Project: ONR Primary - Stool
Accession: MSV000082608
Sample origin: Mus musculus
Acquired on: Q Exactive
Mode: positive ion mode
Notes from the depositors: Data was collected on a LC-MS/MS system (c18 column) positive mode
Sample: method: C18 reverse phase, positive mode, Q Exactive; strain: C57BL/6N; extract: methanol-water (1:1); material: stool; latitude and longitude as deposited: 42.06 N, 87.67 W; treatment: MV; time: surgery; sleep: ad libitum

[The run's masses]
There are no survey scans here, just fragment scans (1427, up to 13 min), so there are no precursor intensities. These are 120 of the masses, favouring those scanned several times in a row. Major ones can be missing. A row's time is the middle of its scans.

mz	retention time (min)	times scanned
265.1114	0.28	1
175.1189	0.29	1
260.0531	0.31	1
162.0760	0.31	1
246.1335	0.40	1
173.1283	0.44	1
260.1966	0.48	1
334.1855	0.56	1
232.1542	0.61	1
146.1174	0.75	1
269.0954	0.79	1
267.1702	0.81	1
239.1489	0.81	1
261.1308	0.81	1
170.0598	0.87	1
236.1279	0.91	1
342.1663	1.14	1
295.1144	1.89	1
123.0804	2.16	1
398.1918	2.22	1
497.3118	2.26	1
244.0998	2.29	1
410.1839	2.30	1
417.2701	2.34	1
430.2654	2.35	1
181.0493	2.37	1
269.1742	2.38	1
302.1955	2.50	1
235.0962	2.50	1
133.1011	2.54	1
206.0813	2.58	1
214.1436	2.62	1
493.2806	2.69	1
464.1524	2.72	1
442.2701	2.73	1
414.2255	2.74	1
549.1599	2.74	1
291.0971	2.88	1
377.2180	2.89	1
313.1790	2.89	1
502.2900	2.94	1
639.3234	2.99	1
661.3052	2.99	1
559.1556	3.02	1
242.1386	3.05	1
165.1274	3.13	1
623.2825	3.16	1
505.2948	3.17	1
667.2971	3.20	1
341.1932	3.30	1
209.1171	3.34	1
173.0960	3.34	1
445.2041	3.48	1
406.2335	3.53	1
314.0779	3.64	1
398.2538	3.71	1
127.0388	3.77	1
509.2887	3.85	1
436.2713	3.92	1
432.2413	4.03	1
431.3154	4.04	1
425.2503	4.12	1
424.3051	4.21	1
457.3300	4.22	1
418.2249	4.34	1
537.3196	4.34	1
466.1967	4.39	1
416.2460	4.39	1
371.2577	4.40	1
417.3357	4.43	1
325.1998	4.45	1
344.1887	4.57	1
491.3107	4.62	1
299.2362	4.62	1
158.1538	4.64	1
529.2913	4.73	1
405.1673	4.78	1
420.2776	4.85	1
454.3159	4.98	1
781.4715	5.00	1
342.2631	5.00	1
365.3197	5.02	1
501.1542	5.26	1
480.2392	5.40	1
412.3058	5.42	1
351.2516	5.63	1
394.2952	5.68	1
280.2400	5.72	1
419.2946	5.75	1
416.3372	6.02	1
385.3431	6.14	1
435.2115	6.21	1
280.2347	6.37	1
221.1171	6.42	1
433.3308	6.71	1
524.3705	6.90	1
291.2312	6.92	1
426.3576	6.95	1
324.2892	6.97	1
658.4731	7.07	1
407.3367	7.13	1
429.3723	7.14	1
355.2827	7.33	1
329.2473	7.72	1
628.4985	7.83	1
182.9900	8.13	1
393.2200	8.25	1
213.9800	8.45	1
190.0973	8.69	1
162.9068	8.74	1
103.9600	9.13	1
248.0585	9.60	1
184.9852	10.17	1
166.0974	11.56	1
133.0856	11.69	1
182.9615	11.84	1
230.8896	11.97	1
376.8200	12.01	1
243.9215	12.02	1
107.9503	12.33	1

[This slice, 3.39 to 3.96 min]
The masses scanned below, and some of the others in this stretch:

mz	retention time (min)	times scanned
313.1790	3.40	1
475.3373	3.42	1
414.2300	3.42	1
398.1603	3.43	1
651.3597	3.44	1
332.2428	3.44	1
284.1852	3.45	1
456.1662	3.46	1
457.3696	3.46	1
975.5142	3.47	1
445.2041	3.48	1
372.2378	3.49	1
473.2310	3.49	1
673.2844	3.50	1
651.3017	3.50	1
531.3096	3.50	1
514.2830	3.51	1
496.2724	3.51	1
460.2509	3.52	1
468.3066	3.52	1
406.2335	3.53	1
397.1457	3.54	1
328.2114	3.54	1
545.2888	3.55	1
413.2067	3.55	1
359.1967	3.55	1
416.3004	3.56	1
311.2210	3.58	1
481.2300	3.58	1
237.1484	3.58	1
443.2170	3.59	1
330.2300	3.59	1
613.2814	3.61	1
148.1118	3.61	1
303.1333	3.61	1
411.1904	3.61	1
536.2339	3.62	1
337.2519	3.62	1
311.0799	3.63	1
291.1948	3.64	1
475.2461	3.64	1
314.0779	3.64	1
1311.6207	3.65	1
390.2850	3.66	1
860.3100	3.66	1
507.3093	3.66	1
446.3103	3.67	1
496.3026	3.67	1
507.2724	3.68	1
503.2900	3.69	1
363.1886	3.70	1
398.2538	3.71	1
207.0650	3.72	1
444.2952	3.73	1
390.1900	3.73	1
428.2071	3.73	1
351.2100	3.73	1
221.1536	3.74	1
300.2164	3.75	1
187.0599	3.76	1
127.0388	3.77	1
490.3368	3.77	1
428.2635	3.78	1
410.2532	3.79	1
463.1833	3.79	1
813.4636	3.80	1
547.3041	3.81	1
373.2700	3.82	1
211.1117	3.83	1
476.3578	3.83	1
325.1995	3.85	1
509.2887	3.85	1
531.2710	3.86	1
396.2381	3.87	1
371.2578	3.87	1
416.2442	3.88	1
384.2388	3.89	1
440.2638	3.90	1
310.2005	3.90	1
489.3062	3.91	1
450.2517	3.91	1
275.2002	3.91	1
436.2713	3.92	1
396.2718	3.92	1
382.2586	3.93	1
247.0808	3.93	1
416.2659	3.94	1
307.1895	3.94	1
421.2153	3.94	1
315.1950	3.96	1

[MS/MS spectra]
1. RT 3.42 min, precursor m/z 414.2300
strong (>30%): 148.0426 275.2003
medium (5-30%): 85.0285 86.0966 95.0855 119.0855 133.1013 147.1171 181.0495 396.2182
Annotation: Likely formula C21H35NO5S ([M+H]+, ion C21H36NO5S+). (p = 0.88).
Assigned peaks:
- 396.2182 = C21H34NO4S+ (H2O lost)
- 275.2003 = C18H27O2+
- 181.0495 = C9H9O4+
- 148.0426 = C5H10NO2S+
- 147.1171 = C11H15+
- 133.1013 = C10H13+
- 119.0855 = C9H11+
- 95.0855 = C7H11+
- 86.0966 = C5H12N+
- 85.0285 = C4H5O2+

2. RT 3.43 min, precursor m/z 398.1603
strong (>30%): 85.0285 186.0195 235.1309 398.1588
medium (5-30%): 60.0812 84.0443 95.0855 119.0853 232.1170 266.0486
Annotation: By mass alone: 119.0853 C9H11+, 95.0855 C7H11+, 85.0285 C4H5O2+, 84.0443 C4H6NO+, 60.0812 C3H10N+.

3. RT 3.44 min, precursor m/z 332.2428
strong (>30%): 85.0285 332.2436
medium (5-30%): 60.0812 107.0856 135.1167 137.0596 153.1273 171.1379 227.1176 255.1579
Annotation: CAR 10:0;O, C17H33NO5, [M+H]+; acylcarnitine by its class-specific fragments.
Assigned peaks:
- 332.2436 = C17H34NO5+ (precursor)
- 255.1579 = C14H23O4+
- 171.1379 = C10H19O2+
- 153.1273 = C10H17O+
- 137.0596 = C8H9O2+
- 135.1167 = C10H15+
- 107.0856 = C8H11+
- 85.0285 = C4H5O2+
- 60.0812 = C3H10N+

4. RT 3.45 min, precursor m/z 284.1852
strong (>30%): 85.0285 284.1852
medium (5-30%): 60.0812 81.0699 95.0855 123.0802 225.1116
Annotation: Level 3: CAR 8:2 | C15H25NO4 | [M+H]+.
Assigned peaks:
- 284.1852 = C15H26NO4+ (precursor)
- 225.1116 = C12H17O4+ (C3H9N lost)
- 123.0802 = C8H11O+
- 95.0855 = C7H11+
- 85.0285 = C4H5O2+
- 81.0699 = C6H9+
- 60.0812 = C3H10N+

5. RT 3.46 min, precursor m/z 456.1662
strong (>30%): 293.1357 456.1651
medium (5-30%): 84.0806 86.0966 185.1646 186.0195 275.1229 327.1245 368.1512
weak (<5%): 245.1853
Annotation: Precursor loses C5H7NO3 to 327.1245. By mass alone: 86.0966 C5H12N+, 84.0806 C5H10N+.

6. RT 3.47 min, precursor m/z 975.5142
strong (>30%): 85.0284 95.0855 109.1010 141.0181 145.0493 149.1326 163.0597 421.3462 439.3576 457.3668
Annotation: Composition C48H79O20+; not identified further. (p = 1.00).
Assigned peaks:
- 457.3668 = C30H49O3+
- 439.3576 = C30H47O2+
- 421.3462 = C30H45O+
- 163.0597 = C6H11O5+
- 149.1326 = C11H17+
- 145.0493 = C6H9O4+
- 141.0181 = C6H5O4+
- 109.1010 = C8H13+
- 95.0855 = C7H11+
- 85.0284 = C4H5O2+

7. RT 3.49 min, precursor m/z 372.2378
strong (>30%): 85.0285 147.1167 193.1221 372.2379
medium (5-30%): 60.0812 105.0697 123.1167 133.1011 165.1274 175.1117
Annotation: CAR 12:2;O2, C19H33NO6, [M+H]+; acylcarnitine by its class-specific fragments.
Assigned peaks:
- 372.2379 = C19H34NO6+ (precursor)
- 193.1221 = C12H17O2+
- 175.1117 = C12H15O+
- 165.1274 = C11H17O+
- 147.1167 = C11H15+
- 133.1011 = C10H13+
- 123.1167 = C9H15+
- 105.0697 = C8H9+
- 85.0285 = C4H5O2+
- 60.0812 = C3H10N+

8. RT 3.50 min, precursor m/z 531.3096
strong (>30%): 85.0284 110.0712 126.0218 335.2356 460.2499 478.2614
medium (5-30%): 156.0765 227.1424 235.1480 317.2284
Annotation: Likely formula C26H43NO7S ([M+NH4]+, ion C26H47N2O7S+). (p = 0.93). Class: Steroids and steroid derivatives.
Structure candidates for C26H43NO7S [M+NH4]+, most likely first:
- 7-oxo-taurodeoxycholate, CC(CCC(=O)NCCS(=O)(=O)O)C1CCC2C3C(=O)CC4CC(O)CCC4(C)C3CC(O)C12C, p=0.44
- not listed, p=0.56
Assigned peaks:
- 478.2614 = C26H40NO5S+ (2 H2O + NH3 lost)
- 460.2499 = C26H38NO4S+
- 317.2284 = C21H33S+
- 227.1424 = C16H19O+
- 126.0218 = C2H8NO3S+
- 85.0284 = C4H5O2+

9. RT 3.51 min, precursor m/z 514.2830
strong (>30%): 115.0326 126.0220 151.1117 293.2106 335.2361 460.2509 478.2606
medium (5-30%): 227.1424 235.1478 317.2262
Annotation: Comes out with scan 8, and together they fit one molecule, C26H43NO7S, as [M+NH4]+ there and [M+H]+ here. That would make the ion C26H44NO7S+.
Structure candidates for C26H43NO7S [M+H]+, most likely first:
- 7-oxo-taurodeoxycholate, CC(CCC(=O)NCCS(=O)(=O)O)C1CCC2C3C(=O)CC4CC(O)CCC4(C)C3CC(O)C12C, p=0.54
- not listed, p=0.46
Assigned peaks:
- 478.2606 = C26H40NO5S+ (2 H2O lost)
- 460.2509 = C26H38NO4S+ (3 H2O lost)
- 335.2361 = C24H31O+
- 317.2262 = C24H29+
- 293.2106 = C18H29O3+
- 235.1478 = C18H19+
- 227.1424 = C16H19O+
- 151.1117 = C10H15O+
- 126.0220 = C2H8NO3S+

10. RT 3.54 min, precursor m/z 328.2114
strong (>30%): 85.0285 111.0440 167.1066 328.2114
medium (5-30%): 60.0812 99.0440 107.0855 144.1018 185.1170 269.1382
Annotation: Fragments are those of a acylcarnitine. Mass fits CAR 10:2;O, C17H29NO5, as [M+H]+.
Assigned peaks:
- 328.2114 = C17H30NO5+ (precursor)
- 269.1382 = C14H21O5+ (C3H9N lost)
- 185.1170 = C10H17O3+
- 167.1066 = C10H15O2+
- 144.1018 = C7H14NO2+
- 111.0440 = C6H7O2+
- 107.0855 = C8H11+
- 99.0440 = C5H7O2+
- 85.0285 = C4H5O2+
- 60.0812 = C3H10N+

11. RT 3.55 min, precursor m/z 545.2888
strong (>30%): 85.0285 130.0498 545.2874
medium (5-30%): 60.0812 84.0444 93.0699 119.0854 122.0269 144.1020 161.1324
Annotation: Formula candidates: C26H45N2O8S+, score 0.24. By mass alone: 161.1324 C12H17+, 144.1020 C7H14NO2+, 130.0498 C5H8NO3+, 119.0854 C9H11+, 93.0699 C7H9+, 85.0285 C4H5O2+, 84.0444 C4H6NO+, 60.0812 C3H10N+.

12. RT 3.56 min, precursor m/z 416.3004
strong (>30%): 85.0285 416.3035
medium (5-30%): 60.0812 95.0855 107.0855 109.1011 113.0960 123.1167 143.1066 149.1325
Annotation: Lipid: CAR 15:1;O2 (C22H41NO6, [M+H]+).
Assigned peaks:
- 416.3035 = C22H42NO6+ (precursor)
- 149.1325 = C11H17+
- 143.1066 = C8H15O2+
- 123.1167 = C9H15+
- 113.0960 = C7H13O+
- 109.1011 = C8H13+
- 107.0855 = C8H11+
- 95.0855 = C7H11+
- 85.0285 = C4H5O2+
- 60.0812 = C3H10N+

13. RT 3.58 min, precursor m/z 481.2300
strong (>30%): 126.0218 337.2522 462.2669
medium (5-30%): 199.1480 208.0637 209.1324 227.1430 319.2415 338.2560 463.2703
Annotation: Best ion formula, uncertain: C25H34N2NaO6+. This ion alone may not settle the call. (p = 0.71).
Assigned peaks:
- 337.2522 = C24H33O+
- 319.2415 = C24H31+
- 227.1430 = C16H19O+
- 209.1324 = C16H17+
- 208.0637 = C13H8N2O+•
- 199.1480 = C15H19+

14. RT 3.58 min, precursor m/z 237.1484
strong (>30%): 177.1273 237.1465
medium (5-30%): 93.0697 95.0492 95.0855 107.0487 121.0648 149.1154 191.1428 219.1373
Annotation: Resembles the [M+H-H2O]+ spectrum of Dihydrojasmonic Acid (CCCCCC1C(=O)CCC1CC(=O)O, m/z 195.1380); the precursor differs by +C2H2O. (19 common, 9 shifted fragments) Ion formula C14H21O3+. The scaffold is a hypothesis.
Assigned peaks:
- 237.1465 = C14H21O3+ (precursor)
- 219.1373 = C14H19O2+ (H2O lost)
- 191.1428 = C13H19O+ (CH2O2 lost)
- 177.1273 = C12H17O+ (C2H4O2 lost)
- 121.0648 = C8H9O+
- 107.0487 = C7H7O+
- 95.0855 = C7H11+
- 95.0492 = C6H7O+
- 93.0697 = C7H9+

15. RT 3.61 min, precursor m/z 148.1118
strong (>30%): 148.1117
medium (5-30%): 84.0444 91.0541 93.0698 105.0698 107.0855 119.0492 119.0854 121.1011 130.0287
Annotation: Best ion formula, uncertain: C10H14N+. Possibly formed in the source. (p = 0.88).
Assigned peaks:
- 148.1117 = C10H14N+ (precursor)
- 121.1011 = C9H13+ (HCN lost)
- 119.0854 = C9H11+ (CH3N lost)
- 107.0855 = C8H11+ (C2H3N lost)
- 105.0698 = C8H9+ (C2H5N lost)
- 93.0698 = C7H9+ (C3H5N lost)
- 91.0541 = C7H7+ (C3H7N lost)

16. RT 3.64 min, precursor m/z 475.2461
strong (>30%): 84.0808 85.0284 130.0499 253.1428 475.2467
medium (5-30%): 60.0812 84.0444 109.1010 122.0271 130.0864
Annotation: Likely formula C22H38N2O7S ([M+H]+, ion C22H39N2O7S+). (p = 0.78).
Structure candidates for C22H38N2O7S [M+H]+, most likely first:
- CCCCCC=CC(CC(=O)OC(CC(=O)[O-])C[N+](C)(C)C)SCC(NC(C)=O)C(=O)O (in silico), p=0.11
- CCCCCC=CC(CC(=O)OC(CCC(=O)[O-])[N+](C)(C)C)SCC(NC(C)=O)C(=O)O (in silico), p=0.05
- not listed, p=0.84
Assigned peaks:
- 475.2467 = C22H39N2O7S+ (precursor)
- 253.1428 = C14H21O4+
- 130.0864 = C6H12NO2+
- 130.0499 = C5H8NO3+
- 122.0271 = C3H8NO2S+
- 109.1010 = C8H13+
- 85.0284 = C4H5O2+
- 84.0808 = C5H10N+
- 84.0444 = C4H6NO+
- 60.0812 = C3H10N+

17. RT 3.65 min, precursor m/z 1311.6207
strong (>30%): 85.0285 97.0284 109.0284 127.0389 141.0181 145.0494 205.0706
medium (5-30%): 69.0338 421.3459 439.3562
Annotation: Composition C61H99O30+; not identified further. (p = 0.92).
Assigned peaks:
- 439.3562 = C30H47O2+
- 421.3459 = C30H45O+
- 205.0706 = C8H13O6+
- 145.0494 = C6H9O4+
- 141.0181 = C6H5O4+
- 127.0389 = C6H7O3+
- 109.0284 = C6H5O2+
- 97.0284 = C5H5O2+
- 85.0285 = C4H5O2+
- 69.0338 = C4H5O+

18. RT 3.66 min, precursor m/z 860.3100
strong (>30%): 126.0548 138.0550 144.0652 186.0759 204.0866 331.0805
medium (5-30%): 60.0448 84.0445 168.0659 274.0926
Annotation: Tentatively CC(=O)NC1C(OCC2OC(O)C(NC(C)=O)C(OC3OC(COC4(C(=O)O)CC(O)C(NC(C)=O)C(C(O)C(O)CO)O4)C(O)C(O)C3O)C2O)OC(CO)C(O)C1O or a related isomer (C33H55N3O24, [M+H-H2O]+). (p = 0.50). Class: Organooxygen compounds.
Assigned peaks:
- 331.0805 = C17H15O7+
- 274.0926 = C11H16NO7+
- 204.0866 = C8H14NO5+
- 186.0759 = C8H12NO4+
- 168.0659 = C8H10NO3+
- 144.0652 = C6H10NO3+
- 138.0550 = C7H8NO2+
- 126.0548 = C6H8NO2+
- 84.0445 = C4H6NO+
- 60.0448 = C2H6NO+

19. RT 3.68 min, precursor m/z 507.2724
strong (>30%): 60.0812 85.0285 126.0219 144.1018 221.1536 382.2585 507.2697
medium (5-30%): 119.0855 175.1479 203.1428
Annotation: Formula candidates: C23H43N2O8S+, score 0.14. By mass alone: 144.1018 C7H14NO2+, 119.0855 C9H11+, 85.0285 C4H5O2+, 60.0812 C3H10N+.

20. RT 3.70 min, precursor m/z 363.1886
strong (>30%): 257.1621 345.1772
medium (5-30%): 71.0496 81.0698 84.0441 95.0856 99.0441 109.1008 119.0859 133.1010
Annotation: Formula candidates: C17H28N2NaO5+, score 0.21. Precursor loses H2O to 345.1772. By mass alone: 133.1010 C10H13+, 119.0859 C9H11+, 109.1008 C8H13+, 99.0441 C5H7O2+, 95.0856 C7H11+, 84.0441 C4H6NO+, 81.0698 C6H9+, 71.0496 C4H7O+.

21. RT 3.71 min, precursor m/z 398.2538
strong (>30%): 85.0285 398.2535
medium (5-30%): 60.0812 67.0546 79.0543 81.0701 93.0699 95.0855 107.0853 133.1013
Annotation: acylcarnitine; CAR 14:3;O2; C21H35NO6; [M+H]+.
Assigned peaks:
- 398.2535 = C21H36NO6+ (precursor)
- 133.1013 = C10H13+
- 107.0853 = C8H11+
- 95.0855 = C7H11+
- 93.0699 = C7H9+
- 85.0285 = C4H5O2+
- 81.0701 = C6H9+
- 79.0543 = C6H7+
- 67.0546 = C5H7+
- 60.0812 = C3H10N+

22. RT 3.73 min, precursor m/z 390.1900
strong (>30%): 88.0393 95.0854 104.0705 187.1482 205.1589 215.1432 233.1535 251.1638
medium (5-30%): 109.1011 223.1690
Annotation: Best ion formula, uncertain: C21H28NO6+. (p = 0.57).
Assigned peaks:
- 251.1638 = C15H23O3+
- 233.1535 = C15H21O2+
- 223.1690 = C14H23O2+
- 215.1432 = C15H19O+
- 205.1589 = C14H21O+
- 187.1482 = C14H19+
- 109.1011 = C8H13+
- 104.0705 = C4H10NO2+
- 95.0854 = C7H11+
- 88.0393 = C3H6NO2+

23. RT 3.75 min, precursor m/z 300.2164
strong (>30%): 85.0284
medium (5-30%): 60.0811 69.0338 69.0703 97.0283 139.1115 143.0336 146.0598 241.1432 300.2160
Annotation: CAR 9:1, C16H29NO4, [M+H]+; acylcarnitine by its class-specific fragments.
Assigned peaks:
- 300.2160 = C16H30NO4+ (precursor)
- 241.1432 = C13H21O4+ (C3H9N lost)
- 146.0598 = C9H8NO+
- 143.0336 = C6H7O4+
- 139.1115 = C9H15O+
- 97.0283 = C5H5O2+
- 85.0284 = C4H5O2+
- 69.0703 = C5H9+
- 69.0338 = C4H5O+
- 60.0811 = C3H10N+

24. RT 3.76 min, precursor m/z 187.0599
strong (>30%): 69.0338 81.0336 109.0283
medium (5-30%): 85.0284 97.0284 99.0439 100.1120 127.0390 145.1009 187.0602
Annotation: Composition C8H11O5+; not identified further. (p = 1.00).
Structure candidates for C8H12O6 [M+H-H2O]+, most likely first:
- CC(=O)OC1C(O)C2COC(O2)C1O, p=0.24
- CC(=O)OC1C2OCC(O2)C(O)C1O, p=0.23
- not listed, p=0.53
Assigned peaks:
- 187.0602 = C8H11O5+ (precursor)
- 127.0390 = C6H7O3+ (C2H4O2 lost)
- 109.0283 = C6H5O2+ (C2H6O3 lost)
- 99.0439 = C5H7O2+ (C3H4O3 lost)
- 97.0284 = C5H5O2+ (C3H6O3 lost)
- 85.0284 = C4H5O2+
- 81.0336 = C5H5O+
- 69.0338 = C4H5O+

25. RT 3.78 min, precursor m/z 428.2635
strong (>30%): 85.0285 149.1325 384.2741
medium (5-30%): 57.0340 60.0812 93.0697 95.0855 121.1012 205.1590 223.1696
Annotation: Composition C22H38NO7+; not identified further. A better scan would help confirm this. (p = 0.94).
Assigned peaks:
- 384.2741 = C21H38NO5+ (CO2 lost)
- 223.1696 = C14H23O2+
- 205.1590 = C14H21O+
- 149.1325 = C11H17+
- 121.1012 = C9H13+
- 95.0855 = C7H11+
- 93.0697 = C7H9+
- 85.0285 = C4H5O2+
- 60.0812 = C3H10N+
- 57.0340 = C3H5O+

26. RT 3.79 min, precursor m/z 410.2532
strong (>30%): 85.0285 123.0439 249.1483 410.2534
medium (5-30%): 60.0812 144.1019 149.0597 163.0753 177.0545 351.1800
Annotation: [M+H]+ of CAR 15:4;O2, C22H35NO6 (rule-based lipid annotation).
Assigned peaks:
- 410.2534 = C22H36NO6+ (precursor)
- 351.1800 = C19H27O6+ (C3H9N lost)
- 249.1483 = C15H21O3+
- 177.0545 = C10H9O3+
- 163.0753 = C10H11O2+
- 149.0597 = C9H9O2+
- 144.1019 = C7H14NO2+
- 123.0439 = C7H7O2+
- 85.0285 = C4H5O2+
- 60.0812 = C3H10N+

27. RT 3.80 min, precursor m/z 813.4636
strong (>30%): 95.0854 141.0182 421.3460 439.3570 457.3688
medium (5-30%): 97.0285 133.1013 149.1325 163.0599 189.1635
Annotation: Composition C42H69O15+; not identified further. (p = 1.00).
Assigned peaks:
- 457.3688 = C30H49O3+
- 439.3570 = C30H47O2+
- 421.3460 = C30H45O+
- 189.1635 = C14H21+
- 163.0599 = C6H11O5+
- 149.1325 = C11H17+
- 141.0182 = C6H5O4+
- 133.1013 = C10H13+
- 97.0285 = C5H5O2+
- 95.0854 = C7H11+

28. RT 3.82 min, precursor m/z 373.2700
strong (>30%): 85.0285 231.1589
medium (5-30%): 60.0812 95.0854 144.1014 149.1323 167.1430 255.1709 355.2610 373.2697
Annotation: Likely formula C19H36N2O5 ([M+H]+, ion C19H37N2O5+). (p = 0.76). Class: Fatty Acyls.
Structure candidates for C19H36N2O5 [M+H]+, most likely first:
- C[N+](C)(C)CC(CC(=O)[O-])OC(=O)CCCCCCCCCCC(N)=O (in silico), p=0.12
- not listed, p=0.88
Assigned peaks:
- 373.2697 = C19H37N2O5+ (precursor)
- 255.1709 = C13H23N2O3+
- 231.1589 = C12H23O4+
- 167.1430 = C11H19O+
- 149.1323 = C11H17+
- 144.1014 = C7H14NO2+
- 95.0854 = C7H11+
- 85.0285 = C4H5O2+
- 60.0812 = C3H10N+

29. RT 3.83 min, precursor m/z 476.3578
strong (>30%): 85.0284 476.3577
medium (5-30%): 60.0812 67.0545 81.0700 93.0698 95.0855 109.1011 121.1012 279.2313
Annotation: Tentatively the lipid CAR 18:0;O3 (C25H49NO7, [M+H]+). (p = 0.82).
Assigned peaks:
- 476.3577 = C25H50NO7+ (precursor)
- 121.1012 = C9H13+
- 109.1011 = C8H13+
- 95.0855 = C7H11+
- 93.0698 = C7H9+
- 85.0284 = C4H5O2+
- 81.0700 = C6H9+
- 67.0545 = C5H7+
- 60.0812 = C3H10N+

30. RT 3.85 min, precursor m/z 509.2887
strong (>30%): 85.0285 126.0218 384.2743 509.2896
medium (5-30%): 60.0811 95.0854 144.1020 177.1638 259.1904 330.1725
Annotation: Likely formula C23H44N2O8S ([M+H]+, ion C23H45N2O8S+). (p = 0.96). Class: Fatty Acyls.
Structure candidates for C23H44N2O8S [M+H]+, most likely first:
- C[N+](C)(C)CC(CC(=O)[O-])OC(=O)CCCCCCCCCCCCC(=O)NCCS(=O)(=O)O (in silico), p=0.22
- not listed, p=0.78
Assigned peaks:
- 509.2896 = C23H45N2O8S+ (precursor)
- 384.2743 = C21H38NO5+
- 330.1725 = C16H28NO4S+
- 259.1904 = C14H27O4+
- 177.1638 = C13H21+
- 144.1020 = C7H14NO2+
- 126.0218 = C2H8NO3S+
- 95.0854 = C7H11+
- 85.0285 = C4H5O2+
- 60.0811 = C3H10N+

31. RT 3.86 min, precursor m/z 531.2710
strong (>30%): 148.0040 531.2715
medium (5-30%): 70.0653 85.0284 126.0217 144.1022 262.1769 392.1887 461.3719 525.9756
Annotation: Elutes with scan 30, and together they fit one molecule, C23H44N2O8S, as [M+H]+ there and [M+Na]+ here. The ion is then C23H44N2NaO8S+.
Assigned peaks:
- 531.2715 = C23H44N2NaO8S+ (precursor)
- 392.1887 = C21H30NO4S+
- 262.1769 = C14H25NNaO2+
- 148.0040 = C2H7NNaO3S+
- 144.1022 = C7H14NO2+
- 126.0217 = C2H8NO3S+
- 85.0284 = C4H5O2+
- 70.0653 = C4H8N+

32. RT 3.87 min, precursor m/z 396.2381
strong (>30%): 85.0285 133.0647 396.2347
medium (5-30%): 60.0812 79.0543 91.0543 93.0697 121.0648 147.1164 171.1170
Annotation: CAR 14:4;O2, C21H33NO6, [M+H]+; acylcarnitine by its class-specific fragments.
Assigned peaks:
- 396.2347 = C21H34NO6+ (precursor)
- 171.1170 = C13H15+
- 147.1164 = C11H15+
- 133.0647 = C9H9O+
- 121.0648 = C8H9O+
- 93.0697 = C7H9+
- 91.0543 = C7H7+
- 85.0285 = C4H5O2+
- 79.0543 = C6H7+
- 60.0812 = C3H10N+

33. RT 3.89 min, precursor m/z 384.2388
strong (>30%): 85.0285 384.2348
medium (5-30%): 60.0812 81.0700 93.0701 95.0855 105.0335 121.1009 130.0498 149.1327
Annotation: [M+H]+ of CAR 13:3;O2, C20H33NO6 (rule-based lipid annotation). The places of the oxygens and of any double bond are not determined.
Assigned peaks:
- 384.2348 = C20H34NO6+ (precursor)
- 149.1327 = C11H17+
- 130.0498 = C5H8NO3+
- 121.1009 = C9H13+
- 105.0335 = C7H5O+
- 95.0855 = C7H11+
- 93.0701 = C7H9+
- 85.0285 = C4H5O2+
- 81.0700 = C6H9+
- 60.0812 = C3H10N+

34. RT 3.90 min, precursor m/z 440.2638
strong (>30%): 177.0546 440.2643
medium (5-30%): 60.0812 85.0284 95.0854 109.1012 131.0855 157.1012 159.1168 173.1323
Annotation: Best ion formula, uncertain: C23H38NO7+. (p = 0.53).
Assigned peaks:
- 440.2643 = C23H38NO7+ (precursor)
- 177.0546 = C10H9O3+
- 173.1323 = C13H17+
- 159.1168 = C12H15+
- 157.1012 = C12H13+
- 131.0855 = C10H11+
- 109.1012 = C8H13+
- 95.0854 = C7H11+
- 85.0284 = C4H5O2+
- 60.0812 = C3H10N+

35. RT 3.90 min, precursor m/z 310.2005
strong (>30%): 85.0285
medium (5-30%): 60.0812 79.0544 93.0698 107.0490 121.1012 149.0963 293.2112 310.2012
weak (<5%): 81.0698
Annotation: Lipid: CAR 10:3 (C17H27NO4, [M+H]+).
Assigned peaks:
- 310.2012 = C17H28NO4+ (precursor)
- 149.0963 = C10H13O+
- 121.1012 = C9H13+
- 107.0490 = C7H7O+
- 93.0698 = C7H9+
- 85.0285 = C4H5O2+
- 81.0698 = C6H9+
- 79.0544 = C6H7+
- 60.0812 = C3H10N+

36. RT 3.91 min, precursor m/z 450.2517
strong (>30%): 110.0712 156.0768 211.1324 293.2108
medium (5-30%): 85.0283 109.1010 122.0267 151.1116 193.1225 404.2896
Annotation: By mass alone: 156.0768 C6H10N3O2+, 151.1116 C10H15O+, 110.0712 C5H8N3+, 109.1010 C8H13+, 85.0283 C4H5O2+.

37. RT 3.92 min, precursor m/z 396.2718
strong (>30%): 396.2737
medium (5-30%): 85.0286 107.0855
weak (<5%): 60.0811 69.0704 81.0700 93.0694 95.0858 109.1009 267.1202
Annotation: Level 3: CAR 15:3;O | C22H37NO5 | [M+H]+.
Assigned peaks:
- 396.2737 = C22H38NO5+ (precursor)
- 109.1009 = C8H13+
- 107.0855 = C8H11+
- 95.0858 = C7H11+
- 93.0694 = C7H9+
- 85.0286 = C4H5O2+
- 81.0700 = C6H9+
- 69.0704 = C5H9+
- 60.0811 = C3H10N+

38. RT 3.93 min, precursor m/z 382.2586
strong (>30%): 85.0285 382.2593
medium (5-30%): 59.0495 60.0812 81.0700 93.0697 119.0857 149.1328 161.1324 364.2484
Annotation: acylcarnitine; CAR 14:3;O; C21H35NO5; [M+H]+.
Assigned peaks:
- 382.2593 = C21H36NO5+ (precursor)
- 364.2484 = C21H34NO4+ (H2O lost)
- 161.1324 = C12H17+
- 149.1328 = C11H17+
- 119.0857 = C9H11+
- 93.0697 = C7H9+
- 85.0285 = C4H5O2+
- 81.0700 = C6H9+
- 60.0812 = C3H10N+
- 59.0495 = C3H7O+

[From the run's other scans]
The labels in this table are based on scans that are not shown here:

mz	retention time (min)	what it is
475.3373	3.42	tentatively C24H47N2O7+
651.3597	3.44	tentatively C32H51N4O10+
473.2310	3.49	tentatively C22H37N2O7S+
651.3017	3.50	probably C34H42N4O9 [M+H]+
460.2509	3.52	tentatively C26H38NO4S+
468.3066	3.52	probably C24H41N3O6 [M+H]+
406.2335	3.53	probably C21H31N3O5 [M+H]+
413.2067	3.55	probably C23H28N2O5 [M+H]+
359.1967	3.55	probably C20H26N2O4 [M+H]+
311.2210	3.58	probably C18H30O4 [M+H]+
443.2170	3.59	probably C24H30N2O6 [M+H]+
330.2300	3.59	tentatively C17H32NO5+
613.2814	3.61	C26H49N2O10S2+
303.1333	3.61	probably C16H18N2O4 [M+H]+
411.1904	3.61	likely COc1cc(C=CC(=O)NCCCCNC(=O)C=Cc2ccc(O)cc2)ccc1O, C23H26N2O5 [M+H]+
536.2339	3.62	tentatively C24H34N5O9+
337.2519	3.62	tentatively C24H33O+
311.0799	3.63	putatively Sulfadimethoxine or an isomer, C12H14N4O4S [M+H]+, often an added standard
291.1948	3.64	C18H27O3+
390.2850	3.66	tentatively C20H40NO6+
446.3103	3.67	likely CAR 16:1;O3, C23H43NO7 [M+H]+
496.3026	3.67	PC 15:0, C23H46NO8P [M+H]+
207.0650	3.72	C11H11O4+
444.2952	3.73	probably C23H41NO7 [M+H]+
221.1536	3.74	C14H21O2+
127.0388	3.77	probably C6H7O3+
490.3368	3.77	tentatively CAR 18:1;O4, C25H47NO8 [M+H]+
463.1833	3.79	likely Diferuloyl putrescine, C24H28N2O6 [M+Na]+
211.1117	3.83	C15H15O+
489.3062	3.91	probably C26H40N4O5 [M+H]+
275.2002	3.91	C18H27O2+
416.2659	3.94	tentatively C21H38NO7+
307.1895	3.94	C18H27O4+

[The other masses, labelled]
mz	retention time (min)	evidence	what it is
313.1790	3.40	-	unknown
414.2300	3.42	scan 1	probably C21H35NO5S [M+H]+
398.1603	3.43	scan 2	unknown
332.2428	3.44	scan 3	CAR 10:0;O, C17H33NO5 [M+H]+
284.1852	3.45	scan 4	CAR 8:2, C15H25NO4 [M+H]+
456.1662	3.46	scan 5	unknown
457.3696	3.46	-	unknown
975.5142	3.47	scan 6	C48H79O20+
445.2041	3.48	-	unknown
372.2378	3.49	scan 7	CAR 12:2;O2, C19H33NO6 [M+H]+
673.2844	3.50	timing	probably [M+Na]+ of the molecule that gives 651.3017 (C34H42N4O9)
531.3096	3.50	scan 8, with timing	probably [M+NH4]+ of the molecule that gives 514.2830 (C26H43NO7S)
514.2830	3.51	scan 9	probably C26H43NO7S [M+H]+
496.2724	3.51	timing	probably [M+H-H2O]+ of the molecule that gives 514.2830 (C26H43NO7S)
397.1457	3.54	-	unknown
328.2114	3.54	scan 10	CAR 10:2;O, C17H29NO5 [M+H]+
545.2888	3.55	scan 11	unknown
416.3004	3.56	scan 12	CAR 15:1;O2, C22H41NO6 [M+H]+
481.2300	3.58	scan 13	tentatively C25H34N2NaO6+
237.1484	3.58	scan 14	C14H21O3+
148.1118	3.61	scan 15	tentatively C10H14N+
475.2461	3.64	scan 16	probably C22H38N2O7S [M+H]+
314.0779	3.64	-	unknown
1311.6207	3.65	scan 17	C61H99O30+
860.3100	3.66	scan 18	tentatively CC(=O)NC1C(OCC2OC(O)C(NC(C)=O)C(OC3OC(COC4(C(=O)O)CC(O)C(NC(C)=O)C(C(O)C(O)CO)O4)C(O)C(O)C3O)C2O)OC(CO)C(O)C1O or an isomer, C33H55N3O24 [M+H-H2O]+
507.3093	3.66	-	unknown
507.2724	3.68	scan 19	unknown
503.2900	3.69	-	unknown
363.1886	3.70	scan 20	unknown
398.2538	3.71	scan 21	CAR 14:3;O2, C21H35NO6 [M+H]+
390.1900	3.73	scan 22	tentatively C21H28NO6+
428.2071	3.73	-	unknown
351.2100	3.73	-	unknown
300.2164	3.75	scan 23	CAR 9:1, C16H29NO4 [M+H]+
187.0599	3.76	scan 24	C8H11O5+
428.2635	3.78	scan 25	probably C22H38NO7+
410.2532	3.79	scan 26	CAR 15:4;O2, C22H35NO6 [M+H]+
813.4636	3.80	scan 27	C42H69O15+
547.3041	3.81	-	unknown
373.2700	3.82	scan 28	probably C19H36N2O5 [M+H]+
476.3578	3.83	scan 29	tentatively CAR 18:0;O3, C25H49NO7 [M+H]+
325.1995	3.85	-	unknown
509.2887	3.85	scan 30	probably C23H44N2O8S [M+H]+
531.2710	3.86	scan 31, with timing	probably [M+Na]+ of the molecule that gives 509.2887 (C23H44N2O8S)
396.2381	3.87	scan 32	CAR 14:4;O2, C21H33NO6 [M+H]+
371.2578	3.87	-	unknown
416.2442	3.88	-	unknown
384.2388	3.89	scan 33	CAR 13:3;O2, C20H33NO6 [M+H]+
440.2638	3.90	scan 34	tentatively C23H38NO7+
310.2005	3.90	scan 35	CAR 10:3, C17H27NO4 [M+H]+
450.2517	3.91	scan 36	unknown
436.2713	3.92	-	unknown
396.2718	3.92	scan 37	CAR 15:3;O, C22H37NO5 [M+H]+
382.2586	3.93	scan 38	CAR 14:3;O, C21H35NO5 [M+H]+
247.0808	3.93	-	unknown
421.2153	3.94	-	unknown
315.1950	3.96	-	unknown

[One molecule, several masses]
- At 3.50 min, 2 masses probably come from one molecule, C34H42N4O9: 651.3017 [M+H]+ and 673.2844 [M+Na]+.
- At 3.51 min, 3 masses probably come from one molecule, C26H43NO7S: 514.2830 [M+H]+, 531.3096 [M+NH4]+ and 496.2724 [M+H-H2O]+.
- At 3.85 min, 2 masses probably come from one molecule, C23H44N2O8S: 509.2887 [M+H]+ and 531.2710 [M+Na]+.